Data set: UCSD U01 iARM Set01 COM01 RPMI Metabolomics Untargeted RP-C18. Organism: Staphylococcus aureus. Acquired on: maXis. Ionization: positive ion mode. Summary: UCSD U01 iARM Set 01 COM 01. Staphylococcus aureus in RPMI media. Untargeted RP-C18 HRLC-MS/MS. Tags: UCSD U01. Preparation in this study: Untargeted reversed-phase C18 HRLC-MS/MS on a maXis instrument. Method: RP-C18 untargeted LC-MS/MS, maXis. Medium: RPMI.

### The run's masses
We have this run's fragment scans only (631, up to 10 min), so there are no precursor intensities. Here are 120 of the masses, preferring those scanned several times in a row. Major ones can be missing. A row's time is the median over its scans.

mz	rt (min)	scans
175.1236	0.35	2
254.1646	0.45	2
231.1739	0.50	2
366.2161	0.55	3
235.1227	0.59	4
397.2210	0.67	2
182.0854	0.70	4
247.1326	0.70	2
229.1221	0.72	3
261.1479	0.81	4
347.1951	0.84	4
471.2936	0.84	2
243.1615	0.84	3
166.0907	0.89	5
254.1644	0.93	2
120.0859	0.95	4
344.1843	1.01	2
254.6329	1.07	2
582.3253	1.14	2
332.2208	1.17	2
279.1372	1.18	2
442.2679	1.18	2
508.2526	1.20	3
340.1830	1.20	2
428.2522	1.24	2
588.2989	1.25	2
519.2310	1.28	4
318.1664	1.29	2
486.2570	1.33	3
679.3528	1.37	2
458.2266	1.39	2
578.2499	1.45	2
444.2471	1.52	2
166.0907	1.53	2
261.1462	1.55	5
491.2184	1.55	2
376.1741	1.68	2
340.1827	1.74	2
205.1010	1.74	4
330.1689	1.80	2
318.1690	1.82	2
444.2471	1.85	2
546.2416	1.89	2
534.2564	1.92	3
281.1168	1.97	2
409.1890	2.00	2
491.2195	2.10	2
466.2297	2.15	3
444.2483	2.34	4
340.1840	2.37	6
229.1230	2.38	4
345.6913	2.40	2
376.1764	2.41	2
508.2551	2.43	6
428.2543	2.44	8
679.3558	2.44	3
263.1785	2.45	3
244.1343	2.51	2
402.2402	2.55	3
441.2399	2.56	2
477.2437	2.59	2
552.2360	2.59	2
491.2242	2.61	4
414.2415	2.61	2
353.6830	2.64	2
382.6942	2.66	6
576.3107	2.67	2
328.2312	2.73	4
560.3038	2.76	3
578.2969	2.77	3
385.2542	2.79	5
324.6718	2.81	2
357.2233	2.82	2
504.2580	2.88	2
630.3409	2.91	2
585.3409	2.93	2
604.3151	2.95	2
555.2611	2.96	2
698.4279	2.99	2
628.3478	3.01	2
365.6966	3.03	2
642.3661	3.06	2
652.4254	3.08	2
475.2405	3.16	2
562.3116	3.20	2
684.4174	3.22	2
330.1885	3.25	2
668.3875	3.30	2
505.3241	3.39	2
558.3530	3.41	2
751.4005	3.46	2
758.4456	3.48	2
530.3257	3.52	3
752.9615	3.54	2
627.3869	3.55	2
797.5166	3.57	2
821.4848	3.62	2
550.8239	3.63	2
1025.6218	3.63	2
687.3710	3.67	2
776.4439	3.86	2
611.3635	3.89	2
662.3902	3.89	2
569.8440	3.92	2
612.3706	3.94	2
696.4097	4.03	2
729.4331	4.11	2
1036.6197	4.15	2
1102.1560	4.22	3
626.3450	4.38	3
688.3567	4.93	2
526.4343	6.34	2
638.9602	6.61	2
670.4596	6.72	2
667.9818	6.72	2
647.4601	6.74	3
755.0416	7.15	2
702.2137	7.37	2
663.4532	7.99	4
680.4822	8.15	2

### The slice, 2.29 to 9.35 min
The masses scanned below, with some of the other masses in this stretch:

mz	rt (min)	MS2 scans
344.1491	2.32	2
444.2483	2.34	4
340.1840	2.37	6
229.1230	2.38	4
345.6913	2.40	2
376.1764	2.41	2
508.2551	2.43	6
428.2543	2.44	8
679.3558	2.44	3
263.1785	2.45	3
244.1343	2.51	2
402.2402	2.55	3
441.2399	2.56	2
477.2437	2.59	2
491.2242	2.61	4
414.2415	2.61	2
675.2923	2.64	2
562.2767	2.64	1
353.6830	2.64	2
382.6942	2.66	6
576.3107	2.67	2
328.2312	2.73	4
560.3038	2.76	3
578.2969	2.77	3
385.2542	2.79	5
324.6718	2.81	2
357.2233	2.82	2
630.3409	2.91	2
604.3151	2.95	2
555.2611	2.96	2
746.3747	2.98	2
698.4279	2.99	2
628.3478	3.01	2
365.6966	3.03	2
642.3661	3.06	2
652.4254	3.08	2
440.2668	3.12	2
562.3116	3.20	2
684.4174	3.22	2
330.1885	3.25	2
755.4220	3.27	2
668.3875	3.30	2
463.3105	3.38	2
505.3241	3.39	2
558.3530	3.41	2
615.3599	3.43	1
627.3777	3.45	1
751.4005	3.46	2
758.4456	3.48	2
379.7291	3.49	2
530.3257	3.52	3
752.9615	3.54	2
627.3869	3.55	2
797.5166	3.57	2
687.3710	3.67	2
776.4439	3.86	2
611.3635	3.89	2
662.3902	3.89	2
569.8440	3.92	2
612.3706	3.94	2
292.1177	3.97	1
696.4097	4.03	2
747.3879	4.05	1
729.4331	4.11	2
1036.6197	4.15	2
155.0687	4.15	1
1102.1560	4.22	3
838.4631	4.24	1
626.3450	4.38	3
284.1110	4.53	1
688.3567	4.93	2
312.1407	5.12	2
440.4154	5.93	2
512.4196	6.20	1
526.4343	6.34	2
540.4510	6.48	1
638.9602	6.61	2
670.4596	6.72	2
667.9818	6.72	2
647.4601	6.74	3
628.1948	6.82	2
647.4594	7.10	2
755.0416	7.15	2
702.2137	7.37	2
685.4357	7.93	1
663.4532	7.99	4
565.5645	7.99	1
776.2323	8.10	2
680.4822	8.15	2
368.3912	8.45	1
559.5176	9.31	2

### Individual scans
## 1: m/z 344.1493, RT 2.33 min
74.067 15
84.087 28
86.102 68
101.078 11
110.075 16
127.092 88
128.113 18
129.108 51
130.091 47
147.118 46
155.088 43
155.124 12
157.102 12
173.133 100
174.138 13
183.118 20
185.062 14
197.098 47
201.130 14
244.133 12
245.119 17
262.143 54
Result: By mass alone: 157.102 C12H13+, 147.118 C11H15+.

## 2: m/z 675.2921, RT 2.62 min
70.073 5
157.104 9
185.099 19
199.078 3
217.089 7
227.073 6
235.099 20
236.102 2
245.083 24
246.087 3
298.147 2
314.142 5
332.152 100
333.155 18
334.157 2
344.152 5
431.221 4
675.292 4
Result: Ion formula probably C27H43N6O14+. A better scan would help confirm this. Estimated probability 0.71.

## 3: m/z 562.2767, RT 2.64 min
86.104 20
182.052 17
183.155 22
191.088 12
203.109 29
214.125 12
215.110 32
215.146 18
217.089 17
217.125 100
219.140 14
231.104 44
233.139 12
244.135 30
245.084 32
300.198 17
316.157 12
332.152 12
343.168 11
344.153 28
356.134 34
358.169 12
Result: Likely formula C23H39N5O11 ([M+H]+, ion C23H40N5O11+). A better scan would help confirm this. Estimated probability 0.73.
Peak formulas, by exact mass:
- 356.134 C16H22NO8+
- 344.153 C12H26NO10+
- 343.168 C12H27N2O9+
- 332.152 C11H26NO10+
- 300.198 C19H26NO2+
- 244.135 C15H18NO2+
- 219.140 C14H19O2+
- 217.125 C14H17O2+
- 214.125 C14H16NO+
- 203.109 C13H15O2+
- 191.088 C15H11+

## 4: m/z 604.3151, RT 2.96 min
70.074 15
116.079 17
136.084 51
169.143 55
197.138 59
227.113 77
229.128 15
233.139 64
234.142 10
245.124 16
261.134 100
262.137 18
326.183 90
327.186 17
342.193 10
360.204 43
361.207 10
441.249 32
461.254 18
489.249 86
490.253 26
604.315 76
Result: No confident match or formula.

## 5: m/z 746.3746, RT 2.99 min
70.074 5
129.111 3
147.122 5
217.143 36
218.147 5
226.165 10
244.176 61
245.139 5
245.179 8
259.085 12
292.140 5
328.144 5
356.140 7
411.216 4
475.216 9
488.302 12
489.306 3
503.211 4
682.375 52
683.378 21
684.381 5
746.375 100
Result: No annotation.

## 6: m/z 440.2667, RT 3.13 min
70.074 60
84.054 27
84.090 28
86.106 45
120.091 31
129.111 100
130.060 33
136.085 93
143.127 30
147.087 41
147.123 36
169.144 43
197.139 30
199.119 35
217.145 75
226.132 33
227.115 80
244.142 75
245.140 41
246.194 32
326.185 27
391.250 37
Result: By mass alone: 147.123 C5H15N4O+.

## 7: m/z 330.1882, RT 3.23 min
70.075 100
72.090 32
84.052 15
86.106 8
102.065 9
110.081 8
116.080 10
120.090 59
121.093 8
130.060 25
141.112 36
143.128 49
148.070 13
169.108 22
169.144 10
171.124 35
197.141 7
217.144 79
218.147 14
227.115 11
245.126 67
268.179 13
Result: By mass alone: 143.128 C6H15N4+, 116.080 C4H10N3O+, 102.065 C3H8N3O+.

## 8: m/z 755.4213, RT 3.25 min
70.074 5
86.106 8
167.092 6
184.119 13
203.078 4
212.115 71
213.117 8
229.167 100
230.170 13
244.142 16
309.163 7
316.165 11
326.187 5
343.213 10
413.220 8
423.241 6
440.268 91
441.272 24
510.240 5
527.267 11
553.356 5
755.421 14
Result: No annotation.

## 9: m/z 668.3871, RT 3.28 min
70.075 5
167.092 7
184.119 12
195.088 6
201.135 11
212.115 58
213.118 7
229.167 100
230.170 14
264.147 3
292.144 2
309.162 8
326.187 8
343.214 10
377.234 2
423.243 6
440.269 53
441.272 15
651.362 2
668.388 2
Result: Not annotated.

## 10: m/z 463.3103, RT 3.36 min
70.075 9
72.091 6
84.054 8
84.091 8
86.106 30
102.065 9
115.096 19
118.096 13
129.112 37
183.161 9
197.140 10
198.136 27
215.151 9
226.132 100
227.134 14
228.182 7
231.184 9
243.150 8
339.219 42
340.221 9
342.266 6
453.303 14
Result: By mass alone: 129.112 C5H13N4+, 118.096 C4H12N3O+, 115.096 C4H11N4+.

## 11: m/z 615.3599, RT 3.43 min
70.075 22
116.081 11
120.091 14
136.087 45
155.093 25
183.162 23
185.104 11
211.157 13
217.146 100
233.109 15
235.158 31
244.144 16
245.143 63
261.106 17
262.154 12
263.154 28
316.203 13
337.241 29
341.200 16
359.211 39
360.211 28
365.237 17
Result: By mass alone: 116.081 C4H10N3O+.

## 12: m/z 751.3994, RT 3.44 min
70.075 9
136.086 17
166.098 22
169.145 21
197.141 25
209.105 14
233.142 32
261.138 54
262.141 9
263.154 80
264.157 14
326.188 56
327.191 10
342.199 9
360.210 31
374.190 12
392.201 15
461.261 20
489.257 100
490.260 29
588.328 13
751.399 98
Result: No annotation.

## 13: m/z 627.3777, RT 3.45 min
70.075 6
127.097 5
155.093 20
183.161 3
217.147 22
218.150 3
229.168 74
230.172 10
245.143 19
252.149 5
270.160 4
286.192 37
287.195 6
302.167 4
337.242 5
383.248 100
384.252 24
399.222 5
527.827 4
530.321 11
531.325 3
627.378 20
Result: Candidate ion formulas, none certain: C34H51N4O7+ 0.10.

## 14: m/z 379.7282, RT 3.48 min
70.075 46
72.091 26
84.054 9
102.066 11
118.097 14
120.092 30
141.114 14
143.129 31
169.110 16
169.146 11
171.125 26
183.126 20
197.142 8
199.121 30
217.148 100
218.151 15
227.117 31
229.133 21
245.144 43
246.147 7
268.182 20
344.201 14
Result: By mass alone: 118.097 C4H12N3O+, 84.054 C3H6N3+.

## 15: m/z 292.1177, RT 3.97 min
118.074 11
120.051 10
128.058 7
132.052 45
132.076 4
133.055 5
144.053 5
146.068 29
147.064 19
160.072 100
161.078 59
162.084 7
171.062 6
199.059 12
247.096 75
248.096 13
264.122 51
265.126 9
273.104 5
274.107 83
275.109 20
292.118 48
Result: Losses from the precursor: H2O to 274.107, CO to 264.122, CH3NO to 247.096.

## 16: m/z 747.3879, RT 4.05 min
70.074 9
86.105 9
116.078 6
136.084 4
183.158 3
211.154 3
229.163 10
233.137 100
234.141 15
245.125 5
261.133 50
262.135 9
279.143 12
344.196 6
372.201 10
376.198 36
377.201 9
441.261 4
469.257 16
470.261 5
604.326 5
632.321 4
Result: Not annotated.

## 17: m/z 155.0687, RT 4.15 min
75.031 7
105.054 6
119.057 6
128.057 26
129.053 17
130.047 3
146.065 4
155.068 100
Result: Losses from the precursor: HCN to 128.057. By mass alone: 105.054 C4H9O3+.

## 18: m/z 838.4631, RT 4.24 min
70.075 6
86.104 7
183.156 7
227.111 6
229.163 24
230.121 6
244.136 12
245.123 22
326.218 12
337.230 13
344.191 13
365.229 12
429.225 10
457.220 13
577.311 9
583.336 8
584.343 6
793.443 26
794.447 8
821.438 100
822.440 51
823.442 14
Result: Losses from the precursor: NH3 to 821.438, CH3NO to 793.443.

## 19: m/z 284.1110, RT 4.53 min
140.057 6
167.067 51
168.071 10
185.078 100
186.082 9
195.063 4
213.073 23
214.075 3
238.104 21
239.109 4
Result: Losses from the precursor: CH2O2 to 238.104. Candidate ion formulas, none certain: C11H19NNaO6+ 0.20.

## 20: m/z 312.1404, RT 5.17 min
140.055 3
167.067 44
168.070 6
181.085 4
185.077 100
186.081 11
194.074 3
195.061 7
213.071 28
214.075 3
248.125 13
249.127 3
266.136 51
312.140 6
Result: Losses from the precursor: CH2O2 to 266.136, CH2O2 + H2O to 248.125.

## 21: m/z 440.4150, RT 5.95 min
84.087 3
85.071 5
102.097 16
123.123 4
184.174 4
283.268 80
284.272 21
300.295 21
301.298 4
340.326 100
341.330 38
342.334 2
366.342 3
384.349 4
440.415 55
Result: Ion formula probably C27H54NO3+. A better scan would help confirm this. Much of the strong signal is not assigned to this ion.

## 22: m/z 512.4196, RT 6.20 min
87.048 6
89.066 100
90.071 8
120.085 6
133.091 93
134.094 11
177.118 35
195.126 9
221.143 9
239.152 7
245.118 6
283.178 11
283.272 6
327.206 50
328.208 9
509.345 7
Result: Ion formula probably C26H58NO8+. A better scan would help confirm this. Much of the strong signal is not assigned to this ion.

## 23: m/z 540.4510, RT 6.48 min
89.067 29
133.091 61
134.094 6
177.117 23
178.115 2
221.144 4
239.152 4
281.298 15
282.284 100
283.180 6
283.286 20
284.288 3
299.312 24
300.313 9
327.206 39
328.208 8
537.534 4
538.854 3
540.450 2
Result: Ion formula probably C28H62NO8+. Much of the strong signal is not assigned to this ion.

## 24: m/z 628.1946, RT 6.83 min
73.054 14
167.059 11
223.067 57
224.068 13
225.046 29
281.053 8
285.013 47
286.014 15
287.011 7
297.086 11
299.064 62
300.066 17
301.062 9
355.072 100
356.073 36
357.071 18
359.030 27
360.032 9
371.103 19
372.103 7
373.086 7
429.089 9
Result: Likely siloxane background ion. Estimated probability 0.95.

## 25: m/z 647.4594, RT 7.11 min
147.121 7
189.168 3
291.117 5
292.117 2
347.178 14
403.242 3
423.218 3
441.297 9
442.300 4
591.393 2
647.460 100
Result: [M+H]+ of C42H63O3P; best candidate, uncertain: Irgafos 168, CC(C)(C)c1ccc(OP(Oc2ccc(C(C)(C)C)cc2C(C)(C)C)Oc2ccc(C(C)(C)C)cc2C(C)(C)C)c(C(C)(C)C)c1. Estimated probability 0.59.
Possible structures for C42H63O3P [M+H]+ (probability):
- Irgafos 168, CC(C)(C)c1ccc(OP(Oc2ccc(C(C)(C)C)cc2C(C)(C)C)Oc2ccc(C(C)(C)C)cc2C(C)(C)C)c(C(C)(C)C)c1, p=0.59
- tris(3,5-ditert-butylphenyl) phosphite, CC(C)(C)c1cc(OP(Oc2cc(C(C)(C)C)cc(C(C)(C)C)c2)Oc2cc(C(C)(C)C)cc(C(C)(C)C)c2)cc(C(C)(C)C)c1, p=0.04
- other, p=0.37
Peak formulas, by exact mass:
- 647.460 precursor
- 591.393 C38H56O3P+ loss of C4H8
- 403.242 C24H36O3P+

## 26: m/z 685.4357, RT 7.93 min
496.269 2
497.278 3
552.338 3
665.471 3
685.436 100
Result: Ion formula probably C42H63NaO4P+. Another ion of the same compound would help confirm this. Estimated probability 0.73.

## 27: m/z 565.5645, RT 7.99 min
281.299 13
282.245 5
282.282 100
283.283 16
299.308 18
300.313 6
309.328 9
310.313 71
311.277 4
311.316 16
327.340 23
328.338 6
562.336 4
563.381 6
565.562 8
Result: Likely N-[2-(hexadecanoylamino)ethyl]octadecanamide, CCCCCCCCCCCCCCCCCC(=O)NCCNC(=O)CCCCCCCCCCCCCCC or a close isomer (C36H72N2O2, [M+H]+). Estimated probability 0.73.
Peak formulas, by exact mass:
- 565.562 precursor
- 327.340 C20H43N2O+
- 310.313 C20H40NO+
- 309.328 C20H41N2+
- 299.308 C18H39N2O+
- 282.282 C18H36NO+
- 282.245 C17H32NO2+

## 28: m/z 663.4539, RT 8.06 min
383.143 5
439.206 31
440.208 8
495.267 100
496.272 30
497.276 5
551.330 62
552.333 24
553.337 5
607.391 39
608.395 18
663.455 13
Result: Tris(2,4-di-tert-butylphenyl)phosphate, C42H63O4P, [M+H]+, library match (level 2). SMILES CC(C)(C)c1ccc(OP(=O)(Oc2ccc(C(C)(C)C)cc2C(C)(C)C)Oc2ccc(C(C)(C)C)cc2C(C)(C)C)c(C(C)(C)C)c1 Isomers are not excluded.
Peak formulas, by exact mass:
- 663.455 precursor
- 607.391 C38H56O4P+ loss of C4H8
- 551.330 C34H48O4P+
- 495.267 C30H40O4P+
- 439.206 C26H32O4P+
- 383.143 C22H24O4P+

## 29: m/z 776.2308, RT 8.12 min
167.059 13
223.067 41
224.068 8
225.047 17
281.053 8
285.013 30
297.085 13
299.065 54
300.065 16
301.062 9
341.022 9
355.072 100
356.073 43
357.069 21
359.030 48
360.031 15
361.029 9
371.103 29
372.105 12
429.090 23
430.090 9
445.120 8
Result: Likely siloxane background ion. Estimated probability 0.95.

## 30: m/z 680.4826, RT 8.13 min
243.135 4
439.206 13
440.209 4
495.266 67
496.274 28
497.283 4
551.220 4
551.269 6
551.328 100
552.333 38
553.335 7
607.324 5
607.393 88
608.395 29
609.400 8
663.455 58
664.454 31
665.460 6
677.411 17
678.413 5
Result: Ion formula probably C42H67NO4P+. Estimated probability 0.86.
Peak formulas, by exact mass:
- 664.454 C41H63NO4P+ loss of CH4
- 663.455 C42H64O4P+ loss of NH3
- 607.393 C38H56O4P+ loss of C4H11N
- 551.328 C34H48O4P+
- 495.266 C30H40O4P+
- 439.206 C26H32O4P+

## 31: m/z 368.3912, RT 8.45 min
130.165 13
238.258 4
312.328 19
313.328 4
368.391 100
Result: Ion formula C24H50NO+; adduct and structure open.

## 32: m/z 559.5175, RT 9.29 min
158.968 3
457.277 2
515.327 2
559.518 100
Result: Likely inorganic or metal-containing ion. A better scan would help confirm this. Estimated probability 0.76.

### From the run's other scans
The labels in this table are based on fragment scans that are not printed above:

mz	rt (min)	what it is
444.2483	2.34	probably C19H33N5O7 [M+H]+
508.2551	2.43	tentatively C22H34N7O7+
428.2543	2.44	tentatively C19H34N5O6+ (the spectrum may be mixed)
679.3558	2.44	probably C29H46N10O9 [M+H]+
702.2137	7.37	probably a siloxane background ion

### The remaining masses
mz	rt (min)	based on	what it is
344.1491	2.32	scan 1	not assigned
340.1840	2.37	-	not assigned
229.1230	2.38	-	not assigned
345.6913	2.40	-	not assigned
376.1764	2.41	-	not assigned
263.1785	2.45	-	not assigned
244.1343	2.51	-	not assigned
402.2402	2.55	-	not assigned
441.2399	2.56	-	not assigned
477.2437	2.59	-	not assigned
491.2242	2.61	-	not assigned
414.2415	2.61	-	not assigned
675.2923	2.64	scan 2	tentatively C27H43N6O14+
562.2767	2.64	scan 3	probably C23H39N5O11 [M+H]+
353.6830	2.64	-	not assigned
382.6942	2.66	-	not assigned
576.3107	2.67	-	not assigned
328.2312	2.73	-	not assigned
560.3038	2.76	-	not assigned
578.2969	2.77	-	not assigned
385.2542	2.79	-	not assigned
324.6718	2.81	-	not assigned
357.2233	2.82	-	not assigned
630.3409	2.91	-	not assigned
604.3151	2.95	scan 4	not assigned
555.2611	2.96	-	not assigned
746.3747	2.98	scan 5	not assigned
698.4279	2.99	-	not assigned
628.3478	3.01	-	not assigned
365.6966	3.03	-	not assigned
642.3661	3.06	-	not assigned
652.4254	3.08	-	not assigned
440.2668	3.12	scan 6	not assigned
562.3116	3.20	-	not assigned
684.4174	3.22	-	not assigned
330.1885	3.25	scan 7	not assigned
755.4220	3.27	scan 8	not assigned
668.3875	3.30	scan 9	not assigned
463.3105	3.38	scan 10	not assigned
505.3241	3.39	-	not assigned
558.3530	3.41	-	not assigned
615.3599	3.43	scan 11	not assigned
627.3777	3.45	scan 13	not assigned
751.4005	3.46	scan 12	not assigned
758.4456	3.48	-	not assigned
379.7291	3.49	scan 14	not assigned
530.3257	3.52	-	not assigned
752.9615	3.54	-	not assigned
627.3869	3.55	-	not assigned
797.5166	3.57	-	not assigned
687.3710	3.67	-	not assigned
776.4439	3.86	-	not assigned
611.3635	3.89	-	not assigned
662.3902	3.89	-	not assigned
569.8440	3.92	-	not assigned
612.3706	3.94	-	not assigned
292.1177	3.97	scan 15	not assigned
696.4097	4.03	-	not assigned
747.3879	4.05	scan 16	not assigned
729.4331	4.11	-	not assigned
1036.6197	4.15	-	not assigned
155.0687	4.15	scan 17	not assigned
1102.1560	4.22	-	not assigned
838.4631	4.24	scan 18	not assigned
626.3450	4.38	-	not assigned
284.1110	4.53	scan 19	not assigned
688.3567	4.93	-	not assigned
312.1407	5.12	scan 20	not assigned
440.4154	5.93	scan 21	tentatively C27H54NO3+ (the spectrum may be mixed)
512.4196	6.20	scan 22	tentatively C26H58NO8+ (the spectrum may be mixed)
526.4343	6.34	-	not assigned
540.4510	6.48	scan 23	tentatively C28H62NO8+ (the spectrum may be mixed)
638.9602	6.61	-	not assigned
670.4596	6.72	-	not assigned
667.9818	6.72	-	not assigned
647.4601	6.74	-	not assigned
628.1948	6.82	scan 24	probably a siloxane background ion
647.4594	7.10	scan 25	tentatively Irgafos 168, C42H63O3P [M+H]+, usually a lab contaminant
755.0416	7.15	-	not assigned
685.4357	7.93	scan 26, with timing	probably [M+Na]+ of the molecule that gives 663.4532 (putatively Tris(2,4-di-tert-butylphenyl)phosphate), usually a lab contaminant
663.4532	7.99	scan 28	putatively Tris(2,4-di-tert-butylphenyl)phosphate, C42H63O4P [M+H]+, usually a lab contaminant
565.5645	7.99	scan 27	likely N-[2-(hexadecanoylamino)ethyl]octadecanamide or an isomer, C36H72N2O2 [M+H]+, usually a lab contaminant
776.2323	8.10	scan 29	probably a siloxane background ion
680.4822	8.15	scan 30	tentatively C42H67NO4P+
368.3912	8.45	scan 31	probably C24H50NO+
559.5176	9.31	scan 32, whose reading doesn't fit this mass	not assigned

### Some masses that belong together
- At 7.99 min, 2 masses probably come from one molecule, putatively Tris(2,4-di-tert-butylphenyl)phosphate (C42H63O4P), usually a lab contaminant: 663.4532 [M+H]+ and 685.4357 [M+Na]+.